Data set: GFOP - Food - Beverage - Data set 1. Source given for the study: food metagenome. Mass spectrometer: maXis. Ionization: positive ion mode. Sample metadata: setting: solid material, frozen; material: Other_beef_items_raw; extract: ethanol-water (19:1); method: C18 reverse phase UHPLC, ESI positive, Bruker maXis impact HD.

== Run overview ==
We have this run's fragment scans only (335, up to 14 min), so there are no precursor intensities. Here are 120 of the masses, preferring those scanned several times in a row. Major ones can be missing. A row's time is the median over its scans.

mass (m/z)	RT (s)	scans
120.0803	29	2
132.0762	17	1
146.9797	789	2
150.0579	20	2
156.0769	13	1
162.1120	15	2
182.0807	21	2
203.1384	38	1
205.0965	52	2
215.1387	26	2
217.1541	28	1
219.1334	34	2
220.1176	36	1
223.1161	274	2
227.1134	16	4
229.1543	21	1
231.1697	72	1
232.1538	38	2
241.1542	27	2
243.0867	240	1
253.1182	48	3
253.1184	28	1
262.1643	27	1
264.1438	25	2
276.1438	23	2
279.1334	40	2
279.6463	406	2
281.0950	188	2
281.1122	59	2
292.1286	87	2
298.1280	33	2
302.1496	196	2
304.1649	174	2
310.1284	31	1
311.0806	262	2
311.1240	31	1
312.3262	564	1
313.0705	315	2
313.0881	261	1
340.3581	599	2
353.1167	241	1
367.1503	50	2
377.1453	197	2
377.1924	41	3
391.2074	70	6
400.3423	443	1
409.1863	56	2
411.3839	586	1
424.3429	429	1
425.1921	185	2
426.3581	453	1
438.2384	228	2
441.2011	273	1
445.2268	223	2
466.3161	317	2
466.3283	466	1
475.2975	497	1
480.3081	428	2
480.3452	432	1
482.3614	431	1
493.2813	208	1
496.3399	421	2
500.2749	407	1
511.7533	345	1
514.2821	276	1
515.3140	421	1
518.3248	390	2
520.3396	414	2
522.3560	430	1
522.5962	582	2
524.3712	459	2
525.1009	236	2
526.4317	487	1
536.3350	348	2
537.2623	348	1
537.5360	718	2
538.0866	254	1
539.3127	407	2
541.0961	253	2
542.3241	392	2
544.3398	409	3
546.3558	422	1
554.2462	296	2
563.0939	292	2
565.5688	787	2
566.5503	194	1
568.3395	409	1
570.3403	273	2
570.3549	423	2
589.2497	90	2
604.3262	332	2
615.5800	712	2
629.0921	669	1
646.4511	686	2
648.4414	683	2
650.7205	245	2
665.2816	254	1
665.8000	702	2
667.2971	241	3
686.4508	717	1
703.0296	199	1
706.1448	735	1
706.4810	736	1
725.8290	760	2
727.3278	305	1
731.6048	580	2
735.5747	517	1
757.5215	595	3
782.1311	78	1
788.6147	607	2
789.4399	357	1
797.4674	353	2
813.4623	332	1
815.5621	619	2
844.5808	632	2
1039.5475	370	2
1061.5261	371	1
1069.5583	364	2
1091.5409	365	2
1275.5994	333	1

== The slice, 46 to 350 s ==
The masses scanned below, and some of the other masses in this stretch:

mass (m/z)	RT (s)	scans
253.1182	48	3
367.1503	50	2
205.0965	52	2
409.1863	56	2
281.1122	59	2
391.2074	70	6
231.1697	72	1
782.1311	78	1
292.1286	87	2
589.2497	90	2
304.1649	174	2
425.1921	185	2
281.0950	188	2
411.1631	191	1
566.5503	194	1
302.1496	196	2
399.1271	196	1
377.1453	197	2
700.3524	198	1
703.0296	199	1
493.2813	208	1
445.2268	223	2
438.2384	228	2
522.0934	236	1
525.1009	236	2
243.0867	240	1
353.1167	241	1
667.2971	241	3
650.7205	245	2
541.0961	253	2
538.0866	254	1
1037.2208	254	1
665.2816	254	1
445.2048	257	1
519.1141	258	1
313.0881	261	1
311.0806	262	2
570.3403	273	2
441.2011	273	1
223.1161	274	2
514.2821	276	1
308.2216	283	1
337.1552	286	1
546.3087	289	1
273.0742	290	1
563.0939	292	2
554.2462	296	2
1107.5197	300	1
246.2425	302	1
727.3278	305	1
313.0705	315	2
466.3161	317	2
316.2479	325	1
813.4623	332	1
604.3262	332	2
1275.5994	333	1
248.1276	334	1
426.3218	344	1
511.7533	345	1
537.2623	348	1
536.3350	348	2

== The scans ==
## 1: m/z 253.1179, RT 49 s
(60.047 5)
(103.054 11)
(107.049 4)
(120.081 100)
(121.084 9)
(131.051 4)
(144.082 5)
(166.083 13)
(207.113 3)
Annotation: Tentatively Ser-phe, NC(CO)C(=O)NC(Cc1ccccc1)C(=O)O or a related isomer (C12H16N2O4, [M+H]+). Estimated probability 0.67. Likely class: Carboxylic acids and derivatives.
Peak assignments: 103.054 C8H7+; 107.049 C7H7O+; 120.081 C8H10N+; 144.082 C10H10N+

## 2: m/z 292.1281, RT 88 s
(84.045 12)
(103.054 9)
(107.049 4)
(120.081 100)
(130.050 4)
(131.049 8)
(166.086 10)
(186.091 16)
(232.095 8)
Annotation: Composition C14H18N3O4+; not identified further. Estimated probability 0.90. Likely class: Carboxylic acids and derivatives. A better scan would help confirm this.
Peak assignments: 84.045 C4H6NO+; 103.054 C8H7+; 120.081 C8H10N+; 130.050 C5H8NO3+; 131.049 C9H7O+; 166.086 C9H12NO2+; 186.091 C12H12NO+; 232.095 C13H14NO3+

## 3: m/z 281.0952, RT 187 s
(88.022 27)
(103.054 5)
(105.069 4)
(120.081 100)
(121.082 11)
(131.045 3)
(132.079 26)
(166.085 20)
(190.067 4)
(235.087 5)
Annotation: Likely 3-phenyl-2-(1,3-thiazolidine-4-carbonylamino)propanoic acid, O=C(O)C(Cc1ccccc1)NC(=O)C1CSCN1 or a close isomer (C13H16N2O3S, [M+H]+). Estimated probability 0.72. Likely class: Carboxylic acids and derivatives.
Peak assignments: 88.022 C3H6NS+; 103.054 C8H7+; 120.081 C8H10N+; 132.079 C9H10N+; 166.085 C9H12NO2+

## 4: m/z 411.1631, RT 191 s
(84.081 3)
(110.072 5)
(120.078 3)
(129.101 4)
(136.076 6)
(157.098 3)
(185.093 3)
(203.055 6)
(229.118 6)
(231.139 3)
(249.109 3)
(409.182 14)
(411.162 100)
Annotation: Losses from the precursor: C6H10O5 to 249.109. Small ions: 136.076 C8H10NO+, 84.081 C5H10N+. Commonly read as 136.076 (tyrosine immonium), 84.081 (lysine or pipecolate immonium), though other structures fit. Formula: undetermined. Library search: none.

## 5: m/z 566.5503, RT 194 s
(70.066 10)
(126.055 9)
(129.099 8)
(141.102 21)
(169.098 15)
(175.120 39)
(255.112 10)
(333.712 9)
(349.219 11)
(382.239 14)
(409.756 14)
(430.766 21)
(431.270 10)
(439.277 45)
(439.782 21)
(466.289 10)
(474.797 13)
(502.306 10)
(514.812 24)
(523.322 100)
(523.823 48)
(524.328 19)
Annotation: Small ions: 126.055 C6H8NO2+, 70.066 C4H8N+. Formula: undetermined. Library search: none.

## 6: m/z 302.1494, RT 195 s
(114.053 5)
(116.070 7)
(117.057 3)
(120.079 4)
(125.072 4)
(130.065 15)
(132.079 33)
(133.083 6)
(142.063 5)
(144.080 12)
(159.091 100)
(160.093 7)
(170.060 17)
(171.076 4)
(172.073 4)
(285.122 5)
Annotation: Likely trp-pro, NC(Cc1c[nH]c2ccccc12)C(=O)N1CCCC1C(=O)O or a close isomer (C16H19N3O3, [M+H]+). Estimated probability 0.85. Likely class: Carboxylic acids and derivatives.
Peak assignments: 116.070 C5H10NO2+; 130.065 C9H8N+; 144.080 C10H10N+; 159.091 C10H11N2+; 170.060 C11H8NO+; 171.076 C7H11N2O3+; 285.122 C16H17N2O3+

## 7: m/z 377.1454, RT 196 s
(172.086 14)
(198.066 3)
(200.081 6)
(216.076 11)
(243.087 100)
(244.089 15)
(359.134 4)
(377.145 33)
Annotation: C17H20N4O6, seen as [M+H]+. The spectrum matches Riboflavin, Cc1cc2nc3c(=O)[nH]c(=O)nc-3n(CC(O)C(O)C(O)CO)c2cc1C (MSI level 2). Belongs to Pteridines and derivatives.
Peak assignments: 172.086 C10H10N3+; 198.066 C11H8N3O+; 200.081 C11H10N3O+; 359.134 C17H19N4O5+; 377.145 precursor

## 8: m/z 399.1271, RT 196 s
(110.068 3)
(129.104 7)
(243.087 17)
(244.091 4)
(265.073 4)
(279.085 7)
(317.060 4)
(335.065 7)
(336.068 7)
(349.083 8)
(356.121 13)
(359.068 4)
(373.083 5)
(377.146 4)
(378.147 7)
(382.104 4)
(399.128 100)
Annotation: Appears at about the same time as scan 7, and together they fit one molecule, C17H20N4O6, as [M+H]+ there and [M+Na]+ here. [M+Na]+ of C17H20N4O6; best candidate, uncertain: Riboflavin, Cc1cc2nc3c(=O)[nH]c(=O)nc-3n(CC(O)C(O)C(O)CO)c2cc1C. Estimated probability 0.53. Likely class: Pteridines and derivatives.
Structure candidates for C17H20N4O6 [M+Na]+, most likely first: Riboflavin, Cc1cc2nc3c(=O)[nH]c(=O)nc-3n(CC(O)C(O)C(O)CO)c2cc1C: 0.53; Cc1cc2nc(-c3nnco3)c(=O)n(CC(O)C(O)C(O)CO)c2cc1C: 0.11; Cc1cc(CC(O)C(O)C(O)CO)c2nc3[nH]c(=O)[nH]c(=O)c3nc2c1C: 0.09; Cc1cc2nc3c(=O)[nH]c(=O)[nH]c3nc2cc1CCC(O)C(O)C(O)CO: 0.05; Cc1ccc2c(nc3c(=O)[nH]c(=O)nc-3n2CC(O)C(O)C(O)CO)c1C: 0.03; not listed: 0.19
Peak assignments: 110.068 C3H9N3Na+; 265.073 C14H9N4O2+; 317.060 C12H12N3NaO6+•; 356.121 C16H19N3NaO5+; 399.128 precursor

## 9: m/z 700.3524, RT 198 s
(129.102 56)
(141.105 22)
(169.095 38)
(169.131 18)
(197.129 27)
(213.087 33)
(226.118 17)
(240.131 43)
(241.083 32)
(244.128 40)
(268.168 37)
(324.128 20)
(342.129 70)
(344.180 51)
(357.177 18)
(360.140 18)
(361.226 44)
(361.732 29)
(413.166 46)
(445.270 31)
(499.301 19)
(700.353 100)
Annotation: Likely formula C30H49N7O12 ([M+H]+, ion C30H50N7O12+). A better scan would help confirm this. Estimated probability 0.72.
Structure candidates for C30H49N7O12 [M+H]+, most likely first: CCC(C)C(NC(=O)C(CCC(=O)O)NC(=O)C(N)CCC(=O)O)C(=O)NC(C(=O)N1CCCC1C(=O)NC(CC(N)=O)C(=O)O)C(C)C: 0.24; not listed: 0.76
Peak assignments: 129.102 C6H13N2O+; 169.095 C6H11N5O+•; 197.129 C10H17N2O2+; 226.118 C10H16N3O3+; 361.226 C24H29N2O+; 445.270 C25H37N2O5+; 700.353 precursor

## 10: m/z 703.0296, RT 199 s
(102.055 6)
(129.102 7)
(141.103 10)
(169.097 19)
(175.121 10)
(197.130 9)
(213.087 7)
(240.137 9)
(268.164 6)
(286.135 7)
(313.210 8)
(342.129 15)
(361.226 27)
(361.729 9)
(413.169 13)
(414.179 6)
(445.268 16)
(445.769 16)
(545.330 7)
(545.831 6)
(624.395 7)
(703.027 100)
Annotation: Small ions: 141.103 C7H13N2O+, 102.055 C4H8NO2+. Formula: undetermined. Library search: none.

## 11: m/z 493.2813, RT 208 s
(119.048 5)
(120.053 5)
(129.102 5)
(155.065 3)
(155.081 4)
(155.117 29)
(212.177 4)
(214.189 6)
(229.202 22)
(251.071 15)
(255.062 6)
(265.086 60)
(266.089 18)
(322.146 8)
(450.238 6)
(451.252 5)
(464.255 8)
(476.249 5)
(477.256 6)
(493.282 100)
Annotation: Tentatively O=C1C2c3cc(ccc3OC2c2ccc(O)cc2)C2CC(O)=NCCCN1CCCCNCCCN2 or a related isomer (C28H36N4O4, [M+H]+). Estimated probability 0.51.
Structure candidates for C28H36N4O4 [M+H]+, most likely first: O=C1C2c3cc(ccc3OC2c2ccc(O)cc2)C2CC(O)=NCCCN1CCCCNCCCN2: 0.35; O=C1CC2NCCCNCCCCN(CCCN1)C(=O)C=Cc1ccc(O)c(c1)Oc1ccc2cc1: 0.12; O=C1CC2NCCCNCCCCN(CCCN1)C(=O)C1c3c(cccc32)OC1c1ccc(O)cc1: 0.11; O=C1CC2NCCCCNCCCN(CCCN1)C(=O)C1c3cc2ccc3OC1c1ccc(O)cc1: 0.06; not listed: 0.36
Peak assignments: 119.048 C8H7O+; 129.102 C6H13N2O+; 155.081 C7H11N2O2+; 155.117 C8H15N2O+; 214.189 C11H24N3O+; 229.202 C11H25N4O+; 251.071 C16H11O3+; 265.086 C17H13O3+; 450.238 C26H32N3O4+; 464.255 C27H34N3O4+; 493.282 precursor

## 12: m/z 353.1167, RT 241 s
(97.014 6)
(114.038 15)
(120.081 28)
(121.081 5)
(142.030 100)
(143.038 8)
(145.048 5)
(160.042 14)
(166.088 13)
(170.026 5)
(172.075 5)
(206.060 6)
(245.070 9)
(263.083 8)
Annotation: Likely formula C16H20N2O5S ([M+H]+, ion C16H21N2O5S+).

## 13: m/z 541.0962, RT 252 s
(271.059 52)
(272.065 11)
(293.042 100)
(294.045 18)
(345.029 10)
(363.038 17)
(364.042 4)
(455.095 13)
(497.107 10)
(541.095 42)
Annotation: Likely Malonylgenistin, O=C(O)CC(=O)OCC1OC(Oc2cc(O)c3c(=O)c(-c4ccc(O)cc4)coc3c2)C(O)C(O)C1O or a close isomer (C24H22O13, [M+Na]+). Estimated probability 0.75.
Structure candidates for C24H22O13 [M+Na]+, most likely first: Malonylgenistin, O=C(O)CC(=O)OCC1OC(Oc2cc(O)c3c(=O)c(-c4ccc(O)cc4)coc3c2)C(O)C(O)C1O: 0.23; O=C(O)CC(=O)OCC1OC(Oc2cc(O)c3c(=O)cc(-c4ccc(O)cc4)oc3c2)C(O)C(O)C1O: 0.16; not listed: 0.61
Peak assignments: 455.095 C21H20NaO10+; 497.107 C23H22NaO11+; 541.095 precursor

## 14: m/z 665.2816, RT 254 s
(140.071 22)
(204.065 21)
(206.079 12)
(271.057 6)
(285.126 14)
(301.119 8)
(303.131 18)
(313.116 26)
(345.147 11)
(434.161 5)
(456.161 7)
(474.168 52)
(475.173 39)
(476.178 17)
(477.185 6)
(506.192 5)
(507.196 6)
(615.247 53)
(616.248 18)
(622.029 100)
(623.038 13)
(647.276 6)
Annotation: Best ion formula, uncertain: C34H41N4O10+. Estimated probability 0.54.
Peak assignments: 140.071 C7H10NO2+; 204.065 C11H10NO3+; 271.057 C10H11N2O7+; 285.126 C21H17O+; 301.119 C16H17N2O4+; 434.161 C25H24NO6+; 477.185 C23H29N2O9+; 507.196 C24H31N2O10+; 615.247 C33H35N4O8+

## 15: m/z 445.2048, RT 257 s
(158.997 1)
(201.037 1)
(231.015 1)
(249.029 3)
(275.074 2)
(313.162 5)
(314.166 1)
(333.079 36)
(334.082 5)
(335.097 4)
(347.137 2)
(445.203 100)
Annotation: Tentatively 1-Octen-3-yl primeveroside, C=CC(CCCCC)OC1OC(COC2OCC(O)C(O)C2O)C(O)C(O)C1O or a related isomer (C19H34O10, [M+Na]+). Estimated probability 0.63. Likely class: Fatty Acyls.
Structure candidates for C19H34O10 [M+Na]+, most likely first: 1-Octen-3-yl primeveroside, C=CC(CCCCC)OC1OC(COC2OCC(O)C(O)C2O)C(O)C(O)C1O: 0.34; not listed: 0.66
Peak assignments: 313.162 C14H26NaO6+; 333.079 C11H18NaO10+; 445.203 precursor

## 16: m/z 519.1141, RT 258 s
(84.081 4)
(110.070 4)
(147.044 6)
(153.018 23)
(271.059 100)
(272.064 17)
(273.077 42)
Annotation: Comes out with scan 13, and together they fit one molecule, C24H22O13, as [M+Na]+ there and [M+H]+ here. Going by this scan only: Likely O=C(O)CC(=O)OCC1OC(Oc2cc(O)c3c(=O)cc(-c4ccc(O)cc4)oc3c2)C(O)C(O)C1O or a close isomer (C24H22O13, [M+H]+). Estimated probability 0.80.
Peak assignments: 147.044 C9H7O2+; 153.018 C7H5O4+; 271.059 C15H11O5+

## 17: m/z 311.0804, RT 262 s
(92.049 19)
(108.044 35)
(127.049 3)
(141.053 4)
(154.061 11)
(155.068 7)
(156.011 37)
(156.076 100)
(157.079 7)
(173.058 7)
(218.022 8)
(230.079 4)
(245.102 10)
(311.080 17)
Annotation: Likely Sulfadimethoxine, COc1cc(NS(=O)(=O)c2ccc(N)cc2)nc(OC)n1 (C12H14N4O4S, [M+H]+). Estimated probability 0.79. Likely class: Benzene and substituted derivatives.
Structure candidates for C12H14N4O4S [M+H]+, most likely first: Sulfadimethoxine, COc1cc(NS(=O)(=O)c2ccc(N)cc2)nc(OC)n1: 0.79; sulphamoprine, COc1cc(OC)nc(NS(=O)(=O)c2ccc(N)cc2)n1: 0.09; Sulfadoxine, COc1ncnc(NS(=O)(=O)c2ccc(N)cc2)c1OC: 0.05; not listed: 0.07
Peak assignments: 92.049 C6H6N+ (*c1ccc(N)cc1); 108.044 C6H6NO+; 154.061 C6H8N3O2+ (*Nc1cc(OC)nc(OC)n1); 156.011 C6H6NO2S+ (*S(=O)(=O)c1ccc(N)cc1); 156.076 C6H10N3O2+ (*Nc1cc(OC)nc(OC)n1); 218.022 C6H8N3O4S+ (*S(=O)(=O)Nc1cc(OC)nc(OC)n1); 245.102 C12H13N4O2+; 311.080 precursor

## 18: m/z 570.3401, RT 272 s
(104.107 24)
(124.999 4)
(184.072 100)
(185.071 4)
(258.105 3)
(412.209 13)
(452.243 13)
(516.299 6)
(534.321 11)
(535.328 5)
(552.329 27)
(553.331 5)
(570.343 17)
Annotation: Tentatively the lipid LPC 18:1;O3 (C26H52NO10P, [M+H]+). Estimated probability 0.91.
Peak assignments: 104.107 C5H14NO+; 184.072 C5H15NO4P+; 412.209 C17H35NO8P+; 452.243 C20H39NO8P+; 534.321 C26H49NO8P+; 552.329 C26H51NO9P+; 570.343 precursor

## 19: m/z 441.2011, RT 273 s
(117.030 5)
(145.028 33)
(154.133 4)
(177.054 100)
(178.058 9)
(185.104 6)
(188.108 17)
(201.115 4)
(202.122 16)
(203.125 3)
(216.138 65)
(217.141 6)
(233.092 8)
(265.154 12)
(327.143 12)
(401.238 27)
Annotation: [M+H]+ of C24H28N2O6; best candidate, uncertain: Diferuloyl putrescine, COc1cc(C=CC(=O)NCCCCNC(=O)C=Cc2ccc(O)c(OC)c2)ccc1O. Estimated probability 0.53. Likely class: Cinnamic acids and derivatives.
Structure candidates for C24H28N2O6 [M+H]+, most likely first: Diferuloyl putrescine, COc1cc(C=CC(=O)NCCCCNC(=O)C=Cc2ccc(O)c(OC)c2)ccc1O: 0.53; COc1cc(C=CC(=O)N(CCCCN)C(=O)C=Cc2ccc(O)c(OC)c2)ccc1O: 0.16; COc1cc(C=CC(=O)C(N)CCC(N)C(=O)C=Cc2ccc(O)c(OC)c2)ccc1O: 0.04; COc1cc(C=CC(=O)NCCC(O)CCNC(=O)C=Cc2ccc(O)cc2)ccc1O: 0.04; not listed: 0.23
Peak assignments: 117.030 C3H5N2O3+; 145.028 C9H5O2+; 177.054 C10H9O3+; 188.108 C12H14NO+; 202.122 C13H16NO+; 216.138 C14H18NO+; 233.092 C12H13N2O3+; 265.154 C14H21N2O3+; 327.143 C19H21NO4+•

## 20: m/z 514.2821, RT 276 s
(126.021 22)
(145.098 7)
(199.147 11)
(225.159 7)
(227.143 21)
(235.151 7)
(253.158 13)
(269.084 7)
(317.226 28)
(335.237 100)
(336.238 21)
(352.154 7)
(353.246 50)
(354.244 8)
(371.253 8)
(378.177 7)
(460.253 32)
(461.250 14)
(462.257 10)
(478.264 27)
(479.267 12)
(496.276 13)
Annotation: [M+H]+ of C26H43NO7S; best candidate, uncertain: 7-oxo-taurodeoxycholate, CC(CCC(=O)NCCS(=O)(=O)O)C1CCC2C3C(=O)CC4CC(O)CCC4(C)C3CC(O)C12C. Estimated probability 0.69. Likely class: Steroids and steroid derivatives.
Structure candidates for C26H43NO7S [M+H]+, most likely first: 7-oxo-taurodeoxycholate, CC(CCC(=O)NCCS(=O)(=O)O)C1CCC2C3C(=O)CC4CC(O)CCC4(C)C3CC(O)C12C: 0.69; not listed: 0.31
Peak assignments: 126.021 C2H8NO3S+; 199.147 C15H19+; 227.143 C16H19O+; 235.151 C15H23S+; 253.158 C18H21O+; 269.084 C13H17O4S+; 317.226 C24H29+; 335.237 C24H31O+; 353.246 C24H33O2+; 460.253 C26H38NO4S+; 478.264 C26H40NO5S+

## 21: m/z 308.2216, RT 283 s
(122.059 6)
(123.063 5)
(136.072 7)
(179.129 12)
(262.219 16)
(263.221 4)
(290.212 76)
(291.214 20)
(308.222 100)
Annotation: Composition C18H30NO3+; not identified further. A better scan would help confirm this. Estimated probability 0.97.
Peak assignments: 122.059 C7H8NO+; 179.129 C11H17NO+•; 290.212 C18H28NO2+; 308.222 precursor

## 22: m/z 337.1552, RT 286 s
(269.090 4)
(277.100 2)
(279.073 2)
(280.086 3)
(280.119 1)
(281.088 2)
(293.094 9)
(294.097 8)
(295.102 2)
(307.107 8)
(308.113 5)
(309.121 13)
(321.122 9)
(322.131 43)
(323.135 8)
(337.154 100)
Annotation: Likely formula C20H20N2O3 ([M+H]+, ion C20H21N2O3+). Estimated probability 0.79.
Peak assignments: 269.090 C15H13N2O3+; 293.094 C17H13N2O3+; 294.097 C17H14N2O3+•; 307.107 C18H15N2O3+; 308.113 C18H16N2O3+•; 309.121 C18H17N2O3+; 321.122 C19H17N2O3+; 322.131 C19H18N2O3+•; 337.154 precursor

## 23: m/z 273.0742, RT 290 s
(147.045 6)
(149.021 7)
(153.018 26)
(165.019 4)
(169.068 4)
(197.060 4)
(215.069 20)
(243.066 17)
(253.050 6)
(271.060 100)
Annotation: Likely formula C15H12O5 ([M+H]+, ion C15H13O5+).

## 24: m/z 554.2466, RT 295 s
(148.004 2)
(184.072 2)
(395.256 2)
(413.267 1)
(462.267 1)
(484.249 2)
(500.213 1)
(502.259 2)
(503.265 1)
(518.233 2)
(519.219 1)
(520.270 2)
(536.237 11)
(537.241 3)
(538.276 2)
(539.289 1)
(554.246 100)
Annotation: Losses from the precursor: H2O to 536.237, 3 H2O to 500.213. Formula candidates: C25H42NNaO9P+ 0.12. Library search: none.

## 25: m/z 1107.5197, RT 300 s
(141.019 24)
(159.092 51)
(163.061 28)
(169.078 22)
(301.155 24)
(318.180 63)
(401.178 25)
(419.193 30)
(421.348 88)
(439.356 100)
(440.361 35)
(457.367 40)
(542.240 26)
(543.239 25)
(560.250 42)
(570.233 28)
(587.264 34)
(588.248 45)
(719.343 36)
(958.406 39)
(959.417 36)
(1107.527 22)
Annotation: Tentatively Capsianoside ii, C=CC(C)(CCC=C(C)CCC=C(C)CCC=C(C)COC1OC(C)C(O)C(OC2OC(COC3OC(C)C(O)C(O)C3O)C(O)C(O)C2O)C1O)OC1OC(CO)C(O)C(O)C1OC1OC(CO)C(O)C(O)C1O or a related isomer (C50H84O25, [M+Na]+). Estimated probability 0.50. Likely class: Prenol lipids. A better scan would help confirm this.
Peak assignments: 141.019 C6H5O4+; 163.061 C6H11O5+; 301.155 C20H22NaO+; 419.193 C19H31O10+; 421.348 C30H45O+; 1107.527 precursor

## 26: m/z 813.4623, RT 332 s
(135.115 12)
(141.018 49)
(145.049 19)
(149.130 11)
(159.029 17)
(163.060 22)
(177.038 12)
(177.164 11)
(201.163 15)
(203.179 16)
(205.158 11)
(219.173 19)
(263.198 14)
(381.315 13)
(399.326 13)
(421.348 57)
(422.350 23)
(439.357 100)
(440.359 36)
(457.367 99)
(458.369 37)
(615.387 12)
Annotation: Tentatively Kudzusaponin SA1, CC1(C)CC2C3=CCC4C5(C)CCC(OC6OC(C(=O)O)C(O)C(O)C6OC6OC(CO)C(O)C(O)C6O)C(C)(CO)C5CCC4(C)C3(C)CCC2(C)C(O)C1O or a related isomer (C42H68O15, [M+H]+). Estimated probability 0.52.
Structure candidates for C42H68O15 [M+H]+, most likely first: Kudzusaponin SA1, CC1(C)CC2C3=CCC4C5(C)CCC(OC6OC(C(=O)O)C(O)C(O)C6OC6OC(CO)C(O)C(O)C6O)C(C)(CO)C5CCC4(C)C3(C)CCC2(C)C(O)C1O: 0.35; CC1(CO)CCC2(CO)C(O)CC3(C)C(=CCC4C5(C)CCC(OC6OC(C(=O)O)C(O)C(OC7OC(CO)C(O)C(O)C7O)C6O)C(C)(C)C5CCC43C)C2C1: 0.04; CC1(CO)CC(O)C2(C)CCC3(C)C(=CCC4C5(C)CCC(OC6OC(C(=O)O)C(O)C(O)C6OC6OC(CO)C(O)C(O)C6O)C(C)(CO)C5CCC43C)C2C1: 0.04; not listed: 0.57
Peak assignments: 141.018 C6H5O4+; 145.049 C6H9O4+; 159.029 C6H7O5+; 163.060 C6H11O5+; 177.038 C6H9O6+; 177.164 C13H21+; 201.163 C15H21+; 203.179 C15H23+; 205.158 C14H21O+; 219.173 C15H23O+; 263.198 C17H27O2+; 381.315 C27H41O+; 399.326 C27H43O2+; 421.348 C30H45O+; 439.357 C30H47O2+; 457.367 C30H49O3+; 615.387 C36H55O8+

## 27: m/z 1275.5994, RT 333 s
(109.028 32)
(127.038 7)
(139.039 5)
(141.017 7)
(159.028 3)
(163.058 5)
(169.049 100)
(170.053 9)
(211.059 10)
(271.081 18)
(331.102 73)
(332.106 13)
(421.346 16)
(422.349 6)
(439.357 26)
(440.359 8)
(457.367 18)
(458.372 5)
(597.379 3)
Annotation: Likely Soyasaponin Af, CC(=O)OCC1OC(OC2C(O)COC(OC3C(O)C(C)(C)CC4C5=CCC6C7(C)CCC(OC8OC(C(=O)O)C(O)C(O)C8OC8OC(CO)C(O)C(O)C8O)C(C)(CO)C7CCC6(C)C5(C)CCC43C)C2O)C(OC(C)=O)C(OC(C)=O)C1OC(C)=O or a close isomer (C61H94O28, [M+H]+). Estimated probability 0.78. Likely class: Organooxygen compounds.
Peak assignments: 109.028 C6H5O2+; 127.038 C6H7O3+; 139.039 C7H7O3+; 141.017 C6H5O4+; 169.049 C8H9O4+; 211.059 C10H11O5+; 271.081 C12H15O7+; 331.102 C14H19O9+; 421.346 C30H45O+; 439.357 C30H47O2+; 457.367 C30H49O3+

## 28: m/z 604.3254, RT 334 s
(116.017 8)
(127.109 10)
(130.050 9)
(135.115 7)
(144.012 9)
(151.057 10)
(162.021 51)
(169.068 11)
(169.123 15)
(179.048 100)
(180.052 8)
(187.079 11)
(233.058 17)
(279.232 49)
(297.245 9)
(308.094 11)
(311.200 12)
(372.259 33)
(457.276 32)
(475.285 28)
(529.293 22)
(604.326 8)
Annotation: Likely formula C28H49N3O9S ([M+H]+, ion C28H50N3O9S+). Estimated probability 0.83. Likely class: Carboxylic acids and derivatives.
Structure candidates for C28H49N3O9S [M+H]+, most likely first: CCCCCCCC(=O)CC(CCCCCCCC(=O)O)SCC(NC(=O)CCC(N)C(=O)O)C(=O)NCC(=O)O (in silico): 0.07; CCCCCCCC(CC(=O)CCCCCCCC(=O)O)SCC(NC(=O)CCC(N)C(=O)O)C(=O)NCC(=O)O (in silico): 0.04; not listed: 0.89
Peak assignments: 116.017 C4H6NOS+; 130.050 C5H8NO3+; 135.115 C10H15+; 144.012 C5H6NO2S+; 151.057 C9H11S+; 169.068 C9H13OS+; 169.123 C10H17O2+; 187.079 C9H15O2S+; 279.232 C18H31O2+; 308.094 C15H18NO4S+; 457.276 C24H41O8+; 475.285 C23H43N2O6S+; 529.293 C26H45N2O7S+; 604.326 precursor

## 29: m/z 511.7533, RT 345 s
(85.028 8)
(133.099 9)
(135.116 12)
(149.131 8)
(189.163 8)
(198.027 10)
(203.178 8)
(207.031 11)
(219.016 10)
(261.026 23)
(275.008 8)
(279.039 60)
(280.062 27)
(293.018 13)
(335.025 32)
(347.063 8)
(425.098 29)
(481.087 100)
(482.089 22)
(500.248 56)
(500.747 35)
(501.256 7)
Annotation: Small ions: 135.116 C10H15+, 85.028 C4H5O2+. Formula: undetermined. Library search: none.

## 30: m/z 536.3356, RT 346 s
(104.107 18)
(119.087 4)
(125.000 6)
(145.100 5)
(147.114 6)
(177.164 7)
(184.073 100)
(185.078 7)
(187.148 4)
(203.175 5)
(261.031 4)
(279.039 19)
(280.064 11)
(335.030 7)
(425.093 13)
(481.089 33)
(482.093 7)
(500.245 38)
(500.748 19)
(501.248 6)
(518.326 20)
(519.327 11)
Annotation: Probably PC 18:1, C26H50NO8P, as [M+H]+. Estimated probability 0.79.
Peak assignments: 104.107 C5H14NO+; 125.000 C2H6O4P+; 145.100 C11H13+; 177.164 C13H21+; 184.073 C5H15NO4P+; 518.326 C26H49NO7P+

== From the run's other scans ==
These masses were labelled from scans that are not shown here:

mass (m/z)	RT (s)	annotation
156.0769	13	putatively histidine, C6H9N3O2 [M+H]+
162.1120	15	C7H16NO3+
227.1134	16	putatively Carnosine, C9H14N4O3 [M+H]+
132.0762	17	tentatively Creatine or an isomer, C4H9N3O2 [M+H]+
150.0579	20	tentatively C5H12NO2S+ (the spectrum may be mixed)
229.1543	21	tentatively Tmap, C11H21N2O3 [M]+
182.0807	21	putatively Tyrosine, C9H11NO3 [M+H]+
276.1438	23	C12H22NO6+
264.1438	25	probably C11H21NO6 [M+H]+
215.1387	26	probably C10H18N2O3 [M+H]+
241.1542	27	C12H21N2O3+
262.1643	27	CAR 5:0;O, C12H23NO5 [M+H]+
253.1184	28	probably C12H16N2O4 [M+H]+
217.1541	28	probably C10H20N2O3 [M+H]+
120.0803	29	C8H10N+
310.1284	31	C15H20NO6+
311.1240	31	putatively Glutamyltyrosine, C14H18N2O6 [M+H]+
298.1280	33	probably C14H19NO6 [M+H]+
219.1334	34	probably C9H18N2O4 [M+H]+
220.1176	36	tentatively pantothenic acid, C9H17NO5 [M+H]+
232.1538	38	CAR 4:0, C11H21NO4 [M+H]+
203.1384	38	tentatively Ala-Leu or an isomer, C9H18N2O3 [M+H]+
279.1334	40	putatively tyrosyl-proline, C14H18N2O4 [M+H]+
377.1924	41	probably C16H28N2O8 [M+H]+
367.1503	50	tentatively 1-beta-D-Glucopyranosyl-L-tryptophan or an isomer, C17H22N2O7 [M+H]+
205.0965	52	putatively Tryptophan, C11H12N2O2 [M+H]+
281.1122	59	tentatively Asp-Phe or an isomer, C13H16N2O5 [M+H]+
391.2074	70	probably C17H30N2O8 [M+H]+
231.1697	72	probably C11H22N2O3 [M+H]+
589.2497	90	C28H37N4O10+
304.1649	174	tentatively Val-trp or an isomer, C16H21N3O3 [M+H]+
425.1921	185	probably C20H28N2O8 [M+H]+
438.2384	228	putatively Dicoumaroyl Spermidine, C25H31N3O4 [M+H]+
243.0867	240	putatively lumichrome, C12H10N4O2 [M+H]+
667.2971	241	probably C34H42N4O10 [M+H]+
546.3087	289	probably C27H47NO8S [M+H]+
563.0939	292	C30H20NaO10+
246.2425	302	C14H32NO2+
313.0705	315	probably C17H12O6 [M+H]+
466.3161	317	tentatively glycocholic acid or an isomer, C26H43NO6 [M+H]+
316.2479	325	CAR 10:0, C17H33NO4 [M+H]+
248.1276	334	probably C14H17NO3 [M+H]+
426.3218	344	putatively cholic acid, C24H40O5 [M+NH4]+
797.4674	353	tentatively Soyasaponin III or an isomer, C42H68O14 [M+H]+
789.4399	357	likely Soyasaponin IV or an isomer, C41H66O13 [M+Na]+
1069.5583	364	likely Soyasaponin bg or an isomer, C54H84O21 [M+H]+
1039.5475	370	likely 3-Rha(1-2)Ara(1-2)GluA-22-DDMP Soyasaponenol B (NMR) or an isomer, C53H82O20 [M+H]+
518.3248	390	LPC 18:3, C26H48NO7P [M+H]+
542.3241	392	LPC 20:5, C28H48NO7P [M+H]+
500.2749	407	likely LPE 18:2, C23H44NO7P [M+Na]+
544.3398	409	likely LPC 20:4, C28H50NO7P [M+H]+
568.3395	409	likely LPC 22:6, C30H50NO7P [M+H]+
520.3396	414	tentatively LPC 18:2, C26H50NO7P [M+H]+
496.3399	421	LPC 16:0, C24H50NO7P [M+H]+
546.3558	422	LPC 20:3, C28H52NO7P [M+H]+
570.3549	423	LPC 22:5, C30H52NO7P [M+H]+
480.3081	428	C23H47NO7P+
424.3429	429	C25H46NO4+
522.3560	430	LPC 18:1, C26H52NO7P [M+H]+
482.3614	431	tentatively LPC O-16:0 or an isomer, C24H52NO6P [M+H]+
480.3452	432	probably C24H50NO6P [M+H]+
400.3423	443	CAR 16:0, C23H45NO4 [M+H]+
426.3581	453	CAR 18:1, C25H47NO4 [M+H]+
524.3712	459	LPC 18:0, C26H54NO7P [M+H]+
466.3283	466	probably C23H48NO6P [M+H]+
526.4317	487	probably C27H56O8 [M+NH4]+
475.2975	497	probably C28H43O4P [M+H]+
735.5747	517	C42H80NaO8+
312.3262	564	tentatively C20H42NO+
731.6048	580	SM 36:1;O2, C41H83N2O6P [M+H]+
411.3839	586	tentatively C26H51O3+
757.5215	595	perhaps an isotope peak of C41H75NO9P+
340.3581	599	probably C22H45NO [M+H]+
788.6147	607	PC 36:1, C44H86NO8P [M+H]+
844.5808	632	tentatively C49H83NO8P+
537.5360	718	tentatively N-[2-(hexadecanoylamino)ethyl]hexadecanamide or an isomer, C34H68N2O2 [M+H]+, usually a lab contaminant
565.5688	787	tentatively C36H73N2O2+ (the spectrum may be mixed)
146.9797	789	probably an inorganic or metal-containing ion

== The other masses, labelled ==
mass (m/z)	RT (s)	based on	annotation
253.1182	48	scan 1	tentatively Ser-phe or an isomer, C12H16N2O4 [M+H]+
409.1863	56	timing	probably [2M+H]+ of the molecule that gives 205.0965 (putatively Tryptophan)
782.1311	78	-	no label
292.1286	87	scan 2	probably C14H18N3O4+
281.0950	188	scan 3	likely 3-phenyl-2-(1,3-thiazolidine-4-carbonylamino)propanoic acid or an isomer, C13H16N2O3S [M+H]+
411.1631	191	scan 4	no label
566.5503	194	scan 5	no label
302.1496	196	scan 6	likely trp-pro or an isomer, C16H19N3O3 [M+H]+
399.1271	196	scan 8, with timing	probably [M+Na]+ of the molecule that gives 377.1453 (putatively Riboflavin)
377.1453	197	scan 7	putatively Riboflavin, C17H20N4O6 [M+H]+
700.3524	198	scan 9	probably C30H49N7O12 [M+H]+
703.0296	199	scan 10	no label
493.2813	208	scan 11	tentatively O=C1C2c3cc(ccc3OC2c2ccc(O)cc2)C2CC(O)=NCCCN1CCCCNCCCN2 or an isomer, C28H36N4O4 [M+H]+
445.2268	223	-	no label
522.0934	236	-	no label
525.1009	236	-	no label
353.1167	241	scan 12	probably C16H20N2O5S [M+H]+
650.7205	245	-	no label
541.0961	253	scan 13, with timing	likely Malonylgenistin or an isomer, C24H22O13 [M+Na]+, though it may just be [M+Na]+ of the molecule that gives 519.1141 (C24H22O13)
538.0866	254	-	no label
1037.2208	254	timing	probably [2M+H]+ of the molecule that gives 519.1141 (C24H22O13)
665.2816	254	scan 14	tentatively C34H41N4O10+
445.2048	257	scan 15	tentatively 1-Octen-3-yl primeveroside or an isomer, C19H34O10 [M+Na]+
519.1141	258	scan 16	likely O=C(O)CC(=O)OCC1OC(Oc2cc(O)c3c(=O)cc(-c4ccc(O)cc4)oc3c2)C(O)C(O)C1O or an isomer, C24H22O13 [M+H]+
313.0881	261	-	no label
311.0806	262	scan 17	likely Sulfadimethoxine, C12H14N4O4S [M+H]+, often an added standard
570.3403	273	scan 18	tentatively LPC 18:1;O3, C26H52NO10P [M+H]+
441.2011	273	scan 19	tentatively Diferuloyl putrescine, C24H28N2O6 [M+H]+
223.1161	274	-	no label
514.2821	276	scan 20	tentatively 7-oxo-taurodeoxycholate, C26H43NO7S [M+H]+
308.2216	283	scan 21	probably C18H30NO3+
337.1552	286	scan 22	probably C20H20N2O3 [M+H]+
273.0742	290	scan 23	probably C15H12O5 [M+H]+
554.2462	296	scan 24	no label
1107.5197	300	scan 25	tentatively Capsianoside ii or an isomer, C50H84O25 [M+Na]+
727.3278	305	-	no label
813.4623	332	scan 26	tentatively Kudzusaponin SA1 or an isomer, C42H68O15 [M+H]+
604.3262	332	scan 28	probably C28H49N3O9S [M+H]+
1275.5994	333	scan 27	likely Soyasaponin Af or an isomer, C61H94O28 [M+H]+
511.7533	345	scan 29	no label
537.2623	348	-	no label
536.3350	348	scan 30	likely PC 18:1, C26H50NO8P [M+H]+
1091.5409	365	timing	probably [M+Na]+ of the molecule that gives 1069.5583 (likely Soyasaponin bg or an isomer)
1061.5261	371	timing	probably [M+Na]+ of the molecule that gives 1039.5475 (C53H82O20)
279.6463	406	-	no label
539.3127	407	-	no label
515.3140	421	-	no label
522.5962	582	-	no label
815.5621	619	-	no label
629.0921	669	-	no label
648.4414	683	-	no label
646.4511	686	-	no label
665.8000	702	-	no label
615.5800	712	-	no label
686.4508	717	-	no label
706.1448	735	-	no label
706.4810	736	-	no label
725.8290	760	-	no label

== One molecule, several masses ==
- At 52 s, 2 masses probably come from one molecule, putatively Tryptophan (C11H12N2O2): 205.0965 [M+H]+ and 409.1863 [2M+H]+.
- At 197 s, 2 masses probably come from one molecule, putatively Riboflavin (C17H20N4O6): 377.1453 [M+H]+ and 399.1271 [M+Na]+.
- At 258 s, 2 masses probably come from one molecule, likely O=C(O)CC(=O)OCC1OC(Oc2cc(O)c3c(=O)cc(-c4ccc(O)cc4)oc3c2)C(O)C(O)C1O or an isomer (C24H22O13): 519.1141 [M+H]+ and 1037.2208 [2M+H]+.
- At 364 s, 2 masses probably come from one molecule, likely Soyasaponin bg or an isomer (C54H84O21): 1069.5583 [M+H]+ and 1091.5409 [M+Na]+.
- At 370 s, 2 masses probably come from one molecule, likely 3-Rha(1-2)Ara(1-2)GluA-22-DDMP Soyasaponenol B (NMR) or an isomer (C53H82O20): 1039.5475 [M+H]+ and 1061.5261 [M+Na]+.